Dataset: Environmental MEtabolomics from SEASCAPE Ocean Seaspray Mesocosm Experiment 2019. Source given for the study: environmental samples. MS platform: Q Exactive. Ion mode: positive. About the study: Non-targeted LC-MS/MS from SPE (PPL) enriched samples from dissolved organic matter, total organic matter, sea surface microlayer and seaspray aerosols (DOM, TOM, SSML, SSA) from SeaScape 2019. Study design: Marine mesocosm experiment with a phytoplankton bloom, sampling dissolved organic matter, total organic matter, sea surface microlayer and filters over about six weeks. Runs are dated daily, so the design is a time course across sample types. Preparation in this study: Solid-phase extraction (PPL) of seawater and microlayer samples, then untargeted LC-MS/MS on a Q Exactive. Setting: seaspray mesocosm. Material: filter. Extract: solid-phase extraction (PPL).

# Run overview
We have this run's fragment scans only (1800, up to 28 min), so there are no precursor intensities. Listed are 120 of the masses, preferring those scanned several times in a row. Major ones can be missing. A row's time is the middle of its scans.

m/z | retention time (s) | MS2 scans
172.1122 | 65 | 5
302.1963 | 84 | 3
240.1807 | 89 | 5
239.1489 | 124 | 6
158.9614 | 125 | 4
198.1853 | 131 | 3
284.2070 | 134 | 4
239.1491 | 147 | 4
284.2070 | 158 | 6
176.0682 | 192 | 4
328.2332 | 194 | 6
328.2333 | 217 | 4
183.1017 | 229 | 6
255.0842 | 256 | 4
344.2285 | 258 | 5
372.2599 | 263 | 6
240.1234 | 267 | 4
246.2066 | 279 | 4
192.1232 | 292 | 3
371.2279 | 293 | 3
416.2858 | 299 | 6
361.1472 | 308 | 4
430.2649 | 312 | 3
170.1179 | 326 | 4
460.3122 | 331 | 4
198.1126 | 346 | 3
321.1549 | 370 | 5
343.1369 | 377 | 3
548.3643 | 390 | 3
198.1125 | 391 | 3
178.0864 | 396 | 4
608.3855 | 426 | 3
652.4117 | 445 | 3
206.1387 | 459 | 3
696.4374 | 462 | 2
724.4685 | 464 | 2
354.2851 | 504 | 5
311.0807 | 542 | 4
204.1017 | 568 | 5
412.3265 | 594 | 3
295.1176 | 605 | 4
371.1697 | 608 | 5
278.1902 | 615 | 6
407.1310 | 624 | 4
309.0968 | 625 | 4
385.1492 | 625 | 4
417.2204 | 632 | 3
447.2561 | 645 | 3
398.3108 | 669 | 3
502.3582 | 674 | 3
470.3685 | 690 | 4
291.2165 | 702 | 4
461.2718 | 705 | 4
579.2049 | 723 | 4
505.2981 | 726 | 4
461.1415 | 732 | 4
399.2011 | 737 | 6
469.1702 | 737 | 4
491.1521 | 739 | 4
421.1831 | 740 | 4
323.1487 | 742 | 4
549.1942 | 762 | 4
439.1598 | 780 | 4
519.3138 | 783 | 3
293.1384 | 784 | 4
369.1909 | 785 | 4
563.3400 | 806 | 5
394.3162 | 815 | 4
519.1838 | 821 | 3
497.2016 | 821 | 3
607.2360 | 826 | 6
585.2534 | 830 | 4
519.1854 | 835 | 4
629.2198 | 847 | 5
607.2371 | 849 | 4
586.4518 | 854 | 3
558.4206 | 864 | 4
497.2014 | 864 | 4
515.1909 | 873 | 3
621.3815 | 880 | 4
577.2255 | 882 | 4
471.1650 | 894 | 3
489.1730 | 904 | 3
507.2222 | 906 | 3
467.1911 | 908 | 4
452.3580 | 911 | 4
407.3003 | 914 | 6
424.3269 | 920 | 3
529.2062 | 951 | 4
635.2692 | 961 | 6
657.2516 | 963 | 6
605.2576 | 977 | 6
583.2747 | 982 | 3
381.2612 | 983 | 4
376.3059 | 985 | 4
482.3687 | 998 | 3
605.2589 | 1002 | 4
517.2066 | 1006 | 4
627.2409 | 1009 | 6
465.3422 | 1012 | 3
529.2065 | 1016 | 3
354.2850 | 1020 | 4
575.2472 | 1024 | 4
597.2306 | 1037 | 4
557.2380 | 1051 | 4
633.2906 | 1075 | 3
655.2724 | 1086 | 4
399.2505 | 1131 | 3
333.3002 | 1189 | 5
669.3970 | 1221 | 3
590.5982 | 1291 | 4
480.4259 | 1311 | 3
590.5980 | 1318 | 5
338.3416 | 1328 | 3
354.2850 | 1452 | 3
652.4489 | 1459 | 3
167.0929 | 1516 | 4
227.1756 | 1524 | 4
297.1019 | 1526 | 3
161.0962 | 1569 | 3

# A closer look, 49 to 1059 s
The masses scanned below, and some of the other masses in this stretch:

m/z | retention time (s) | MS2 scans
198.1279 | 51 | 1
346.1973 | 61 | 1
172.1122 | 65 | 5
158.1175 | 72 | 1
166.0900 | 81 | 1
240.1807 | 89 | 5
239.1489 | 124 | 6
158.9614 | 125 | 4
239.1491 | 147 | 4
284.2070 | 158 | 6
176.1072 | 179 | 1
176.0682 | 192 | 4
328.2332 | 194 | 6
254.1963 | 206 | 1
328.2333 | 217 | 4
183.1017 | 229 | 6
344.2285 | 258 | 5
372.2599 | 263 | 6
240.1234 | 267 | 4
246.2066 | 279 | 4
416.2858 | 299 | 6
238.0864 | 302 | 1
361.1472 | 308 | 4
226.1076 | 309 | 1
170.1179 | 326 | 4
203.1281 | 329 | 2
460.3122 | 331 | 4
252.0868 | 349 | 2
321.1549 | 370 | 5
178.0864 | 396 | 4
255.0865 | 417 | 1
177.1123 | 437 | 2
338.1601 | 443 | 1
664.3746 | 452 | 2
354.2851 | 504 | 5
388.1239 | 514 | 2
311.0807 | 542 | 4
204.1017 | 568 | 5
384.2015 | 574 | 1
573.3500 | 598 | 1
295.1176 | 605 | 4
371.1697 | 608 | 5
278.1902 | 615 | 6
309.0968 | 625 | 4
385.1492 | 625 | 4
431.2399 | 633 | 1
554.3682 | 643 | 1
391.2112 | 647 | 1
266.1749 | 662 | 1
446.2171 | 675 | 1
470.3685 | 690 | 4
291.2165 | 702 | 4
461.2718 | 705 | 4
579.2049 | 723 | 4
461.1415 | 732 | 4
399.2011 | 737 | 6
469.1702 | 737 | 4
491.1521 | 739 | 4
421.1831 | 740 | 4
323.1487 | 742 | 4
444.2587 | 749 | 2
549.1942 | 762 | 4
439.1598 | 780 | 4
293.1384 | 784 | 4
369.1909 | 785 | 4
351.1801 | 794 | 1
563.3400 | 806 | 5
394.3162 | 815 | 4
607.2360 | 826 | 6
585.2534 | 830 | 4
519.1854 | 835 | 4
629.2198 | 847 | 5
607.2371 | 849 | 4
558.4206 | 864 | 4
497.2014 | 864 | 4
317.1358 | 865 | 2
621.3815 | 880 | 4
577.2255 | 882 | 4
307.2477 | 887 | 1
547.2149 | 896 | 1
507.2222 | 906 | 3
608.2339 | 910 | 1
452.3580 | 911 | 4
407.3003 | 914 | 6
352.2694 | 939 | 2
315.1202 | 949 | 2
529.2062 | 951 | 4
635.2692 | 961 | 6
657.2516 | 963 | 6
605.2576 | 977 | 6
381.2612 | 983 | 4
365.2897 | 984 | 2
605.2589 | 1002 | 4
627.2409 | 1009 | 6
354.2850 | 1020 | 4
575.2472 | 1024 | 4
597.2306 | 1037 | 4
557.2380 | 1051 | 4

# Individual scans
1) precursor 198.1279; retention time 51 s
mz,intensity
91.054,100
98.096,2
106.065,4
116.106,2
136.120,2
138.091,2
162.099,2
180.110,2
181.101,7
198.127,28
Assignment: Composition C14H16N+; not identified further. (p = 1.00). Class: Benzene and substituted derivatives.
Peak assignments: 198.127 C14H16N+ (precursor) | 181.101 C14H13+ (NH3 lost) | 91.054 C7H7+ (C7H9N lost)

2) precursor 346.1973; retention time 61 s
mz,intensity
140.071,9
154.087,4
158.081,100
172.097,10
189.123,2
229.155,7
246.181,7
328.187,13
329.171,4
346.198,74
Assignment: Likely formula C15H27N3O6 ([M+H]+, ion C15H28N3O6+). (p = 0.99). Class: Carboxylic acids and derivatives.
Ranked candidates for C15H27N3O6 [M+H]+: O=C(O)CCC(=O)NCCCCNCCCNC(=O)CCC(=O)O (in silico), p=0.22 | something else, p=0.78
Peak assignments: 346.198 C15H28N3O6+ (precursor) | 328.187 C15H26N3O5+ (H2O lost) | 246.181 C11H24N3O3+ (C4H4O3 lost) | 229.155 C11H21N2O3+ (C4H7NO3 lost) | 172.097 C8H14NO3+ (C7H14N2O3 lost) | 158.081 C7H12NO3+ (C8H16N2O3 lost) | 140.071 C7H10NO2+

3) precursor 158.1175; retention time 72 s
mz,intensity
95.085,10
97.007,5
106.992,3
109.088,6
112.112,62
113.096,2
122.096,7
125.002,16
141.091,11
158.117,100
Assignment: Likely formula C8H15NO2 ([M+H]+, ion C8H16NO2+). (p = 0.95). Class: Carboxylic acids and derivatives.
Peak assignments: 158.117 C8H16NO2+ (precursor) | 141.091 C8H13O2+ (NH3 lost) | 122.096 C8H12N+ (2 H2O lost) | 112.112 C7H14N+ (CH2O2 lost) | 95.085 C7H11+ (CH5NO2 lost)

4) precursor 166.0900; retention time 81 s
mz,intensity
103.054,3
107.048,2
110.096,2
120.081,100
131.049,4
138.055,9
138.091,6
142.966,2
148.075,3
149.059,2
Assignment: No confident formula. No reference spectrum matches.

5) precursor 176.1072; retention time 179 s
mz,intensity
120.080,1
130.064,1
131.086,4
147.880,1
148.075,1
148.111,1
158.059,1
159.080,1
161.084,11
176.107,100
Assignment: Likely formula C11H13NO ([M+H]+, ion C11H14NO+). (p = 0.72).
Peak assignments: 176.107 C11H14NO+ (precursor) | 161.084 C10H11NO+• | 159.080 C11H11O+ (NH3 lost) | 148.111 C10H14N+ (CO lost) | 148.075 C9H10NO+ (C2H4 lost) | 131.086 C10H11+ (CH3NO lost) | 130.064 C9H8N+ (C2H6O lost) | 120.080 C8H10N+ (C3H4O lost)

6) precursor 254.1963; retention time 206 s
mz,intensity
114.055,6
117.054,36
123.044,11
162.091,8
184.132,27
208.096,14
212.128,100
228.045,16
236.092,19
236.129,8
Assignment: No confident formula. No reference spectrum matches.

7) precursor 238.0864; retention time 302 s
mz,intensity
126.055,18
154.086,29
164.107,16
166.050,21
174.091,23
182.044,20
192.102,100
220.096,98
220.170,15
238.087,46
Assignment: By mass alone: 164.107 C10H14NO+. No confident formula. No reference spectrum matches.

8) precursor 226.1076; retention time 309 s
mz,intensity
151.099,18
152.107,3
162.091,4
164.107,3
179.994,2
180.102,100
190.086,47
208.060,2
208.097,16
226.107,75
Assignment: Likely formula C11H15NO4 ([M+H]+, ion C11H16NO4+). (p = 0.99).
Peak assignments: 226.107 C11H16NO4+ (precursor) | 208.097 C11H14NO3+ (H2O lost) | 190.086 C11H12NO2+ (2 H2O lost) | 180.102 C10H14NO2+ (CH2O2 lost) | 162.091 C10H12NO+ (CH2O2 + H2O lost) | 151.099 C9H13NO+•

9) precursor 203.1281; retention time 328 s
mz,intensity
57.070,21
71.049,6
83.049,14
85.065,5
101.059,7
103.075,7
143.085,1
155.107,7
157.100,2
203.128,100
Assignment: Composition C10H19O4+; not identified further. (p = 1.00).
Peak assignments: 203.128 C10H19O4+ (precursor) | 155.107 C9H15O2+ (CH4O2 lost) | 103.075 C5H11O2+ (C5H8O2 lost) | 101.059 C5H9O2+ (C5H10O2 lost) | 85.065 C5H9O+ (C5H10O3 lost) | 83.049 C5H7O+ (C5H12O3 lost) | 71.049 C4H7O+ (C6H12O3 lost) | 57.070 C4H9+ (C6H10O4 lost)

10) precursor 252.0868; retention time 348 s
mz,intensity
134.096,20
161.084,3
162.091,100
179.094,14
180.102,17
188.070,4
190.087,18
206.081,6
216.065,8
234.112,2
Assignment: Likely formula C12H13NO5 ([M+H]+, ion C12H14NO5+). (p = 0.95).
Peak assignments: 216.065 C12H10NO3+ (2 H2O lost) | 206.081 C11H12NO3+ (CH2O2 lost) | 190.087 C11H12NO2+ (CH2O3 lost) | 180.102 C10H14NO2+ (C2O3 lost) | 179.094 C10H13NO2+• | 162.091 C10H12NO+ (C2H2O4 lost) | 134.096 C9H12N+ (C3H2O5 lost)

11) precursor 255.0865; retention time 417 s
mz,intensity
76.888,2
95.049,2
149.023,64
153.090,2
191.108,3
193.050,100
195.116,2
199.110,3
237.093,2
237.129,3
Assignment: Likely formula C12H14O6 ([M+H]+, ion C12H15O6+). (p = 0.90).
Ranked candidates for C12H14O6 [M+H]+: Bis(2-Hydroxyethyl) terephthalate, O=C(OCCO)c1ccc(C(=O)OCCO)cc1, p=0.16 | 4-[2-(2-hydroxyethoxy)ethoxycarbonyl]benzoic acid, O=C(O)c1ccc(C(=O)OCCOCCO)cc1, p=0.06 | bis(2-hydroxyethyl) benzene-1,2-dicarboxylate, O=C(OCCO)c1ccccc1C(=O)OCCO, p=0.04 | bis(1-hydroxyethyl) benzene-1,2-dicarboxylate, CC(O)OC(=O)c1ccccc1C(=O)OC(C)O, p=0.04 | something else, p=0.70
Peak assignments: 193.050 C10H9O4+ (C2H6O2 lost) | 149.023 C8H5O3+ (C4H10O3 lost)

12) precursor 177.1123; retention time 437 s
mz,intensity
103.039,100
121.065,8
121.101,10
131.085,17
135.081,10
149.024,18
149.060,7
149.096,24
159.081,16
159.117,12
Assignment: Likely formula C8H16O4 ([M+H]+, ion C8H17O4+). (p = 0.96).
Ranked candidates for C8H16O4 [M+H]+: (2-butoxyethoxy)acetic acid, CCCCOCCOCC(=O)O, p=0.18 | 2-butoxyethyl 2-hydroxyacetate, CCCCOCCOC(=O)CO, p=0.03 | something else, p=0.79
Peak assignments: 103.039 C4H7O3+ (C4H10O lost)

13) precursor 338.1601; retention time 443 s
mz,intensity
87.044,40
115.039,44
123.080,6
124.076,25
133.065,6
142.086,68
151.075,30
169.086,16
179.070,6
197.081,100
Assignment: Likely formula C17H23NO6 ([M+H]+, ion C17H24NO6+). (p = 0.79).
Peak assignments: 197.081 C10H13O4+ (C7H11NO2 lost) | 179.070 C10H11O3+ (C7H13NO3 lost) | 169.086 C9H13O3+ (C8H11NO3 lost) | 151.075 C9H11O2+ (C8H13NO4 lost) | 142.086 C7H12NO2+ (C10H12O4 lost) | 133.065 C9H9O+ | 124.076 C7H10NO+ | 123.080 C8H11O+ | 115.039 C5H7O3+ | 87.044 C4H7O2+

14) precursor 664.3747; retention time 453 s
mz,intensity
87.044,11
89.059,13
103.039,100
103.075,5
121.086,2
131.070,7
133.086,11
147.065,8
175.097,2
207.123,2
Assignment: Likely formula C28H54O16 ([M+NH4]+, ion C28H58NO16+). (p = 0.97). Class: Carboxylic acids and derivatives.
Ranked candidates for C28H54O16 [M+NH4]+: COC(=O)CCOCCOCCOCCOCCOCCOCCOCCOCCOCCOCCOCCOCC(=O)O, p=0.23 | CC(=O)OCCOCCOCCOCCOCCOCCOCCOCCOCCOCCOCCOCCOCC(=O)O, p=0.11 | COC(=O)COCCOCCOCCOCCOCCOCCOCCOCCOCCOCCOCCOCC(=O)OC, p=0.09 | COC(=O)CCOCCOCCOCCOCCOCCOCCOCCOCCOCCOCCOCCOC(=O)OC (in silico), p=0.03 | something else, p=0.54
Peak assignments: 147.065 C6H11O4+ | 133.086 C6H13O3+ | 131.070 C6H11O3+ | 103.075 C5H11O2+ | 103.039 C4H7O3+ | 89.059 C4H9O2+ | 87.044 C4H7O2+

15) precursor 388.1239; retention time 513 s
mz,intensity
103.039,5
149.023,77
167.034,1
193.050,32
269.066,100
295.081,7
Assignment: Likely formula C16H18O10 ([M+NH4]+, ion C16H22NO10+). (p = 0.97).
Peak assignments: 295.081 C14H15O7+ (C2H7NO3 lost) | 269.066 C12H13O7+ (C4H9NO3 lost) | 193.050 C10H9O4+ (C6H13NO6 lost) | 149.023 C8H5O3+ | 103.039 C4H7O3+

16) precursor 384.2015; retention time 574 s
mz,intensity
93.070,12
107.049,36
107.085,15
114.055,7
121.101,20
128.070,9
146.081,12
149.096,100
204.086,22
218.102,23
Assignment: Composition C19H30NO7+; not identified further. (p = 0.95).
Peak assignments: 218.102 C9H16NO5+ (C10H14O2 lost) | 204.086 C8H14NO5+ (C11H16O2 lost) | 149.096 C10H13O+ | 146.081 C6H12NO3+ | 128.070 C6H10NO2+ | 121.101 C9H13+ | 114.055 C5H8NO2+ | 107.085 C8H11+ | 107.049 C7H7O+ | 93.070 C7H9+

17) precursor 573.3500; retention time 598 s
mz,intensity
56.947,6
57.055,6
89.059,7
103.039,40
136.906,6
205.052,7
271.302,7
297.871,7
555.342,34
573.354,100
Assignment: By mass alone: 103.039 C4H7O3+, 89.059 C4H9O2+. No confident formula. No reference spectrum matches.

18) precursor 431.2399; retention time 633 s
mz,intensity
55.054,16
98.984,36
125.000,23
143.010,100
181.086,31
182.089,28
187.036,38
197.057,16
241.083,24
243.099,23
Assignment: Likely formula C18H39O9P ([M+H]+, ion C18H40O9P+). (p = 0.90). Class: Organic phosphoric acids and derivatives.
Peak assignments: 243.099 C8H20O6P+ (C10H20O3 lost) | 241.083 C8H18O6P+ (C10H22O3 lost) | 197.057 C6H14O5P+ | 187.036 C4H12O6P+ | 181.086 C10H13O3+ | 143.010 C2H8O5P+ | 125.000 C2H6O4P+ | 98.984 H4O4P+ | 55.054 C4H7+

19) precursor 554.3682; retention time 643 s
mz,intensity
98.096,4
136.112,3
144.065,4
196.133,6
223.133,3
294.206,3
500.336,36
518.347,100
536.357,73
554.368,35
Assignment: Ion formula probably C30H52NO8+. (p = 0.65).
Peak assignments: 554.368 C30H52NO8+ (precursor) | 536.357 C30H50NO7+ (H2O lost) | 518.347 C30H48NO6+ (2 H2O lost) | 500.336 C30H46NO5+ (3 H2O lost) | 196.133 C11H18NO2+ | 98.096 C6H12N+

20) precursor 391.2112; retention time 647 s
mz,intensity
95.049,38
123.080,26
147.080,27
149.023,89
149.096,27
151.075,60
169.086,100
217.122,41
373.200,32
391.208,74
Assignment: Likely formula C22H30O6 ([M+H]+, ion C22H31O6+). (p = 0.91).
Peak assignments: 391.208 C22H31O6+ (precursor) | 217.122 C14H17O2+ (C8H14O4 lost) | 169.086 C9H13O3+ | 151.075 C9H11O2+ | 149.096 C10H13O+ | 149.023 C8H5O3+ | 147.080 C10H11O+ | 123.080 C8H11O+ | 95.049 C6H7O+

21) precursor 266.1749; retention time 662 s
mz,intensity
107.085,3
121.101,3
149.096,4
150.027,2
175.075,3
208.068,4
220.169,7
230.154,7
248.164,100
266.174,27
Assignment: Composition C15H24NO3+; not identified further. (p = 1.00).
Peak assignments: 266.174 C15H24NO3+ (precursor) | 248.164 C15H22NO2+ (H2O lost) | 230.154 C15H20NO+ (2 H2O lost) | 220.169 C14H22NO+ (CH2O2 lost) | 149.096 C10H13O+ (C5H11NO2 lost)

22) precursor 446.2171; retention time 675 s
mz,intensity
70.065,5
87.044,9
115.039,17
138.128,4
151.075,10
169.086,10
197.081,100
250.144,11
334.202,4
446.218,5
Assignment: Ion C24H32NO7+; neutral C24H31NO7, RDBE 10; structure open.
Peak assignments: 446.218 C24H32NO7+ (precursor) | 250.144 C14H20NO3+ (C10H12O4 lost) | 197.081 C10H13O4+ | 169.086 C9H13O3+ | 151.075 C9H11O2+ | 115.039 C5H7O3+ | 87.044 C4H7O2+ | 70.065 C4H8N+

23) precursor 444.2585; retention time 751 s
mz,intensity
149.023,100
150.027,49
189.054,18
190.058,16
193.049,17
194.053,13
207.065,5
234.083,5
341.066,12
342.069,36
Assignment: Likely formula C22H34O8 ([M+NH4]+, ion C22H38NO8+). (p = 0.97). Class: Benzene and substituted derivatives.
Peak assignments: 207.065 C11H11O4+ | 193.049 C10H9O4+ | 189.054 C11H9O3+ | 149.023 C8H5O3+

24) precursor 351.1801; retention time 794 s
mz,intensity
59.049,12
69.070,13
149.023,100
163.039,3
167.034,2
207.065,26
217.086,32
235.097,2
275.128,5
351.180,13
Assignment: Ion formula probably C19H27O6+. (p = 0.89). Class: Benzene and substituted derivatives.
Peak assignments: 351.180 C19H27O6+ (precursor) | 275.128 C16H19O4+ (C3H8O2 lost) | 217.086 C13H13O3+ (C6H14O3 lost) | 207.065 C11H11O4+ (C8H16O2 lost) | 149.023 C8H5O3+ | 69.070 C5H9+ | 59.049 C3H7O+

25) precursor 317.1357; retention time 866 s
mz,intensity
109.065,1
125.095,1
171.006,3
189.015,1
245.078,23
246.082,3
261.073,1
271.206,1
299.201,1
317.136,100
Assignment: Likely formula C16H22O5 ([M+Na]+, ion C16H22NaO5+). (p = 0.98). Class: Benzene and substituted derivatives.
Peak assignments: 317.136 C16H22NaO5+ (precursor) | 261.073 C12H14NaO5+ (C4H8 lost) | 245.078 C12H14NaO4+ (C4H8O lost)

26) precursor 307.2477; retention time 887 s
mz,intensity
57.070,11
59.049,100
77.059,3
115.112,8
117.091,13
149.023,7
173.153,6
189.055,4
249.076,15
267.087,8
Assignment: Likely formula C16H34O5 ([M+H]+, ion C16H35O5+). (p = 0.96). Class: Organooxygen compounds.
Peak assignments: 173.153 C10H21O2+ (C6H14O3 lost) | 117.091 C6H13O2+ (C10H22O3 lost) | 115.112 C7H15O+ (C9H20O4 lost) | 59.049 C3H7O+ | 57.070 C4H9+

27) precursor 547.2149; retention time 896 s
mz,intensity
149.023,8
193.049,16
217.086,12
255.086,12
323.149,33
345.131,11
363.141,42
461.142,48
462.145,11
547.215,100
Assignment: Likely formula C26H36O11 ([M+Na]+, ion C26H36NaO11+). (p = 0.92).
Peak assignments: 547.215 C26H36NaO11+ (precursor) | 461.142 C21H26NaO10+ (C5H10O lost) | 363.141 C17H24NaO7+ (C9H12O4 lost) | 345.131 C17H22NaO6+ | 323.149 C17H23O6+ | 255.086 C12H15O6+ | 217.086 C13H13O3+ | 193.049 C10H9O4+ | 149.023 C8H5O3+

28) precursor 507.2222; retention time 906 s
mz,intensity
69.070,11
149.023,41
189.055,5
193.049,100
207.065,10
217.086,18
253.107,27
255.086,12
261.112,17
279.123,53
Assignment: Ion formula probably C26H35O10+. (p = 0.75).
Peak assignments: 279.123 C15H19O5+ | 261.112 C15H17O4+ | 255.086 C12H15O6+ | 253.107 C13H17O5+ | 217.086 C13H13O3+ | 207.065 C11H11O4+ | 193.049 C10H9O4+ | 189.055 C11H9O3+ | 149.023 C8H5O3+ | 69.070 C5H9+

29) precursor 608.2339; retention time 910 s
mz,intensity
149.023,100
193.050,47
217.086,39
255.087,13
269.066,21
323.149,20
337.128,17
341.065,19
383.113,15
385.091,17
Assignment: Likely formula C29H34O13 ([M+NH4]+, ion C29H38NO13+). (p = 0.94).
Peak assignments: 385.091 C20H17O8+ | 383.113 C21H19O7+ | 341.065 C18H13O7+ | 337.128 C17H21O7+ | 323.149 C17H23O6+ | 269.066 C12H13O7+ | 255.087 C12H15O6+ | 217.086 C13H13O3+ | 193.050 C10H9O4+ | 149.023 C8H5O3+

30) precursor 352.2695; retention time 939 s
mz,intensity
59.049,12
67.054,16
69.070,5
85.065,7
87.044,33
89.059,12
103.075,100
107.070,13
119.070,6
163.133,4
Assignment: Likely formula C17H34O6 ([M+NH4]+, ion C17H38NO6+). (p = 0.72). Class: Organooxygen compounds.
Peak assignments: 163.133 C8H19O3+ (C9H19NO3 lost) | 119.070 C5H11O3+ | 107.070 C4H11O3+ | 103.075 C5H11O2+ | 89.059 C4H9O2+ | 87.044 C4H7O2+ | 85.065 C5H9O+ | 69.070 C5H9+ | 67.054 C5H7+ | 59.049 C3H7O+

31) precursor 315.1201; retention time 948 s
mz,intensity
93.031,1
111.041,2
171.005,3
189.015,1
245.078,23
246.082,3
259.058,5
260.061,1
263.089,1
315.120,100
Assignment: Likely formula C16H20O5 ([M+Na]+, ion C16H20NaO5+). (p = 0.96). Class: Benzene and substituted derivatives.
Ranked candidates for C16H20O5 [M+Na]+: CCCCOC(=O)c1ccccc1C(=O)OCC1(C)CO1 (in silico), p=0.08 | 2-O-butanoyl 1-O-butyl benzene-1,2-dicarboxylate, CCCCOC(=O)c1ccccc1C(=O)OC(=O)CCC, p=0.07 | something else, p=0.85
Peak assignments: 315.120 C16H20NaO5+ (precursor) | 259.058 C12H12NaO5+ (C4H8 lost) | 245.078 C12H14NaO4+ (C4H6O lost) | 111.041 C4H8NaO2+

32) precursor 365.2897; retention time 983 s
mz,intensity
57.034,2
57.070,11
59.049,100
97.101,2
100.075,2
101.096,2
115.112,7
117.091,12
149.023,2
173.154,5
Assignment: Likely formula C19H40O6 ([M+H]+, ion C19H41O6+). (p = 0.98). Class: Organooxygen compounds.
Ranked candidates for C19H40O6 [M+H]+: 5,8,11,14-tetramethyl-4,7,10,13,16-pentaoxaicosan-2-ol, CCCCOCC(C)OCC(C)OCC(C)OCC(C)OCC(C)O, p=0.08 | CCCCOC(C)COC(C)COC(C)COC(C)COC(C)CO, p=0.06 | something else, p=0.86
Peak assignments: 173.154 C10H21O2+ (C9H20O4 lost) | 117.091 C6H13O2+ | 115.112 C7H15O+ | 59.049 C3H7O+ | 57.070 C4H9+

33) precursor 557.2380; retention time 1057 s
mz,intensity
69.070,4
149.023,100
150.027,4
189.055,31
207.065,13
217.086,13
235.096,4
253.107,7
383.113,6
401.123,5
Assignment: Ion formula probably C30H37O10+. (p = 0.65).
Peak assignments: 401.123 C21H21O8+ (C9H16O2 lost) | 383.113 C21H19O7+ (C9H18O3 lost) | 253.107 C13H17O5+ | 217.086 C13H13O3+ | 207.065 C11H11O4+ | 189.055 C11H9O3+ | 149.023 C8H5O3+ | 69.070 C5H9+

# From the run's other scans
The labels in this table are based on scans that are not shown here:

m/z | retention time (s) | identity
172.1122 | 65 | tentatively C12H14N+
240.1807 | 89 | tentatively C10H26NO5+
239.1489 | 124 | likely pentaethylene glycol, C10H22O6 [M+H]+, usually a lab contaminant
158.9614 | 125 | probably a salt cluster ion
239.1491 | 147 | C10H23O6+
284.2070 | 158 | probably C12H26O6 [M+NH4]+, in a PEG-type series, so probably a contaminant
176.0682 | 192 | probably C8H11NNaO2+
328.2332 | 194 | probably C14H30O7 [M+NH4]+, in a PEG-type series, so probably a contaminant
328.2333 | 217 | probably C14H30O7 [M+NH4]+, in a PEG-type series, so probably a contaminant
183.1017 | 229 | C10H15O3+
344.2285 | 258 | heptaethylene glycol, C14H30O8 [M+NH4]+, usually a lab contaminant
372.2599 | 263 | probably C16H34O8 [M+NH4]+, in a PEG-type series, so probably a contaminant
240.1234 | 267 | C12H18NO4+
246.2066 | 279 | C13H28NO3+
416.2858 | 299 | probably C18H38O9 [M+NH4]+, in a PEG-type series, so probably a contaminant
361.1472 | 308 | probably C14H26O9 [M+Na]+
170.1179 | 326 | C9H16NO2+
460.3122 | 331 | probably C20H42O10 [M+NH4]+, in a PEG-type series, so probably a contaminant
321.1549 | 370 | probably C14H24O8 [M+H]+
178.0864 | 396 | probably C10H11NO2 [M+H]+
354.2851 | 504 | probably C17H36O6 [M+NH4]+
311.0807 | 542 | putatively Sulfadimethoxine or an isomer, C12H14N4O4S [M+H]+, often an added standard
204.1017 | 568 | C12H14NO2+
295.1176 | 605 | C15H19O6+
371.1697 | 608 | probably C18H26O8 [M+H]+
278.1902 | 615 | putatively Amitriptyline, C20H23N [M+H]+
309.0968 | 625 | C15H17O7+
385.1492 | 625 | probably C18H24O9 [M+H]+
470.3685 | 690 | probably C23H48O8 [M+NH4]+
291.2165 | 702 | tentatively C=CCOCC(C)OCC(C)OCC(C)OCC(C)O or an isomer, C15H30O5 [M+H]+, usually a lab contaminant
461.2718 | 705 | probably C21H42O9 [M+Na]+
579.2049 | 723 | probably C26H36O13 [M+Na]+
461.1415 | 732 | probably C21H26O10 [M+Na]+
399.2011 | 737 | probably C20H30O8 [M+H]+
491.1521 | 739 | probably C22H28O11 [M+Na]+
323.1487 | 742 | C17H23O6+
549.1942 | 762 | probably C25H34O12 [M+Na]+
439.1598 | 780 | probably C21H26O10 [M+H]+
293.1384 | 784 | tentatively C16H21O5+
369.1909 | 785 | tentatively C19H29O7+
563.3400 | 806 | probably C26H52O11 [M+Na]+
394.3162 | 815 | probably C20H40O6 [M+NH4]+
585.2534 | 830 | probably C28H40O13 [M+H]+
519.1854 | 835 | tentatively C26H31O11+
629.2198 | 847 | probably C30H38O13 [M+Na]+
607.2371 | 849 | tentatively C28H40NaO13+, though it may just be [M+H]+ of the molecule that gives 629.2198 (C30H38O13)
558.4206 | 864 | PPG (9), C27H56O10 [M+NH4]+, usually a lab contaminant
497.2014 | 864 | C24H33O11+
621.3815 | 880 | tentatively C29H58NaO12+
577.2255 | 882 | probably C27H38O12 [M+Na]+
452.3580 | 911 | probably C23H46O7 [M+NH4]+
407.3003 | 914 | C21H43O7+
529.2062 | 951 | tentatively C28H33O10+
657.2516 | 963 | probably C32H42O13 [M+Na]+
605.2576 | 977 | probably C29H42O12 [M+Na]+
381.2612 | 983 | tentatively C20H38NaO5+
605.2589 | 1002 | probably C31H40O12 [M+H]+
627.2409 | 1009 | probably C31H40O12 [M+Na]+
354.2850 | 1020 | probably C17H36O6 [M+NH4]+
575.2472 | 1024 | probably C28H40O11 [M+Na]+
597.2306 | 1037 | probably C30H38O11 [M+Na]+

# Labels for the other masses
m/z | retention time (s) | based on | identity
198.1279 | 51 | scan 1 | C14H16N+
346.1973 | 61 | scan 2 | probably C15H27N3O6 [M+H]+
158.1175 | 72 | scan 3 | probably C8H15NO2 [M+H]+
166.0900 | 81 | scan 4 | no label
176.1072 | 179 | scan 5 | probably C11H13NO [M+H]+
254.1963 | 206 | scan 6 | no label
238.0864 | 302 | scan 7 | no label
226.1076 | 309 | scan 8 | probably C11H15NO4 [M+H]+
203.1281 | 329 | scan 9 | C10H19O4+
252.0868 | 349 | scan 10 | probably C12H13NO5 [M+H]+
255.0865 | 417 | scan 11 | probably C12H14O6 [M+H]+
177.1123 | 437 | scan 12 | probably C8H16O4 [M+H]+
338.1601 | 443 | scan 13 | probably C17H23NO6 [M+H]+
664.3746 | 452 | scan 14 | probably C28H54O16 [M+NH4]+
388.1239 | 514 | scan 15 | probably C16H18O10 [M+NH4]+
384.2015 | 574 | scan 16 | C19H30NO7+
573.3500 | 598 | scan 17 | no label
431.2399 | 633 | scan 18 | probably C18H39O9P [M+H]+
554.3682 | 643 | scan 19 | tentatively C30H52NO8+
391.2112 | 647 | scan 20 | probably C22H30O6 [M+H]+
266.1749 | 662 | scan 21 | C15H24NO3+
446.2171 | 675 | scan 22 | C24H32NO7+
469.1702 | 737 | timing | probably [M+H]+ of the molecule that gives 491.1521 (C22H28O11)
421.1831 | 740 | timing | probably [M+Na]+ of the molecule that gives 399.2011 (C20H30O8)
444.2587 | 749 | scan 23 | probably C22H34O8 [M+NH4]+
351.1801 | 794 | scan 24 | tentatively C19H27O6+
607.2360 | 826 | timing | probably [M+Na]+ of the molecule that gives 585.2534 (C28H40O13)
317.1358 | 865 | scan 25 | probably C16H22O5 [M+Na]+
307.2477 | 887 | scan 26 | probably C16H34O5 [M+H]+
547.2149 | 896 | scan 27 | probably C26H36O11 [M+Na]+
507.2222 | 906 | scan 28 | tentatively C26H35O10+
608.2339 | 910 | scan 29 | probably C29H34O13 [M+NH4]+
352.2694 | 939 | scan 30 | probably C17H34O6 [M+NH4]+
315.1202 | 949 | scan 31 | probably C16H20O5 [M+Na]+
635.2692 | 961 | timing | probably [M+H]+ of the molecule that gives 657.2516 (C32H42O13)
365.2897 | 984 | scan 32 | probably C19H40O6 [M+H]+
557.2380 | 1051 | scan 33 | tentatively C30H37O10+

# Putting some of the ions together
- At 737 s, 2 masses probably come from one molecule, C20H30O8: 399.2011 [M+H]+ and 421.1831 [M+Na]+.
- At 739 s, 2 masses probably come from one molecule, C22H28O11: 491.1521 [M+Na]+ and 469.1702 [M+H]+.
- At 830 s, 2 masses probably come from one molecule, C28H40O13: 585.2534 [M+H]+ and 607.2360 [M+Na]+.
- At 963 s, 2 masses probably come from one molecule, C32H42O13: 657.2516 [M+Na]+ and 635.2692 [M+H]+.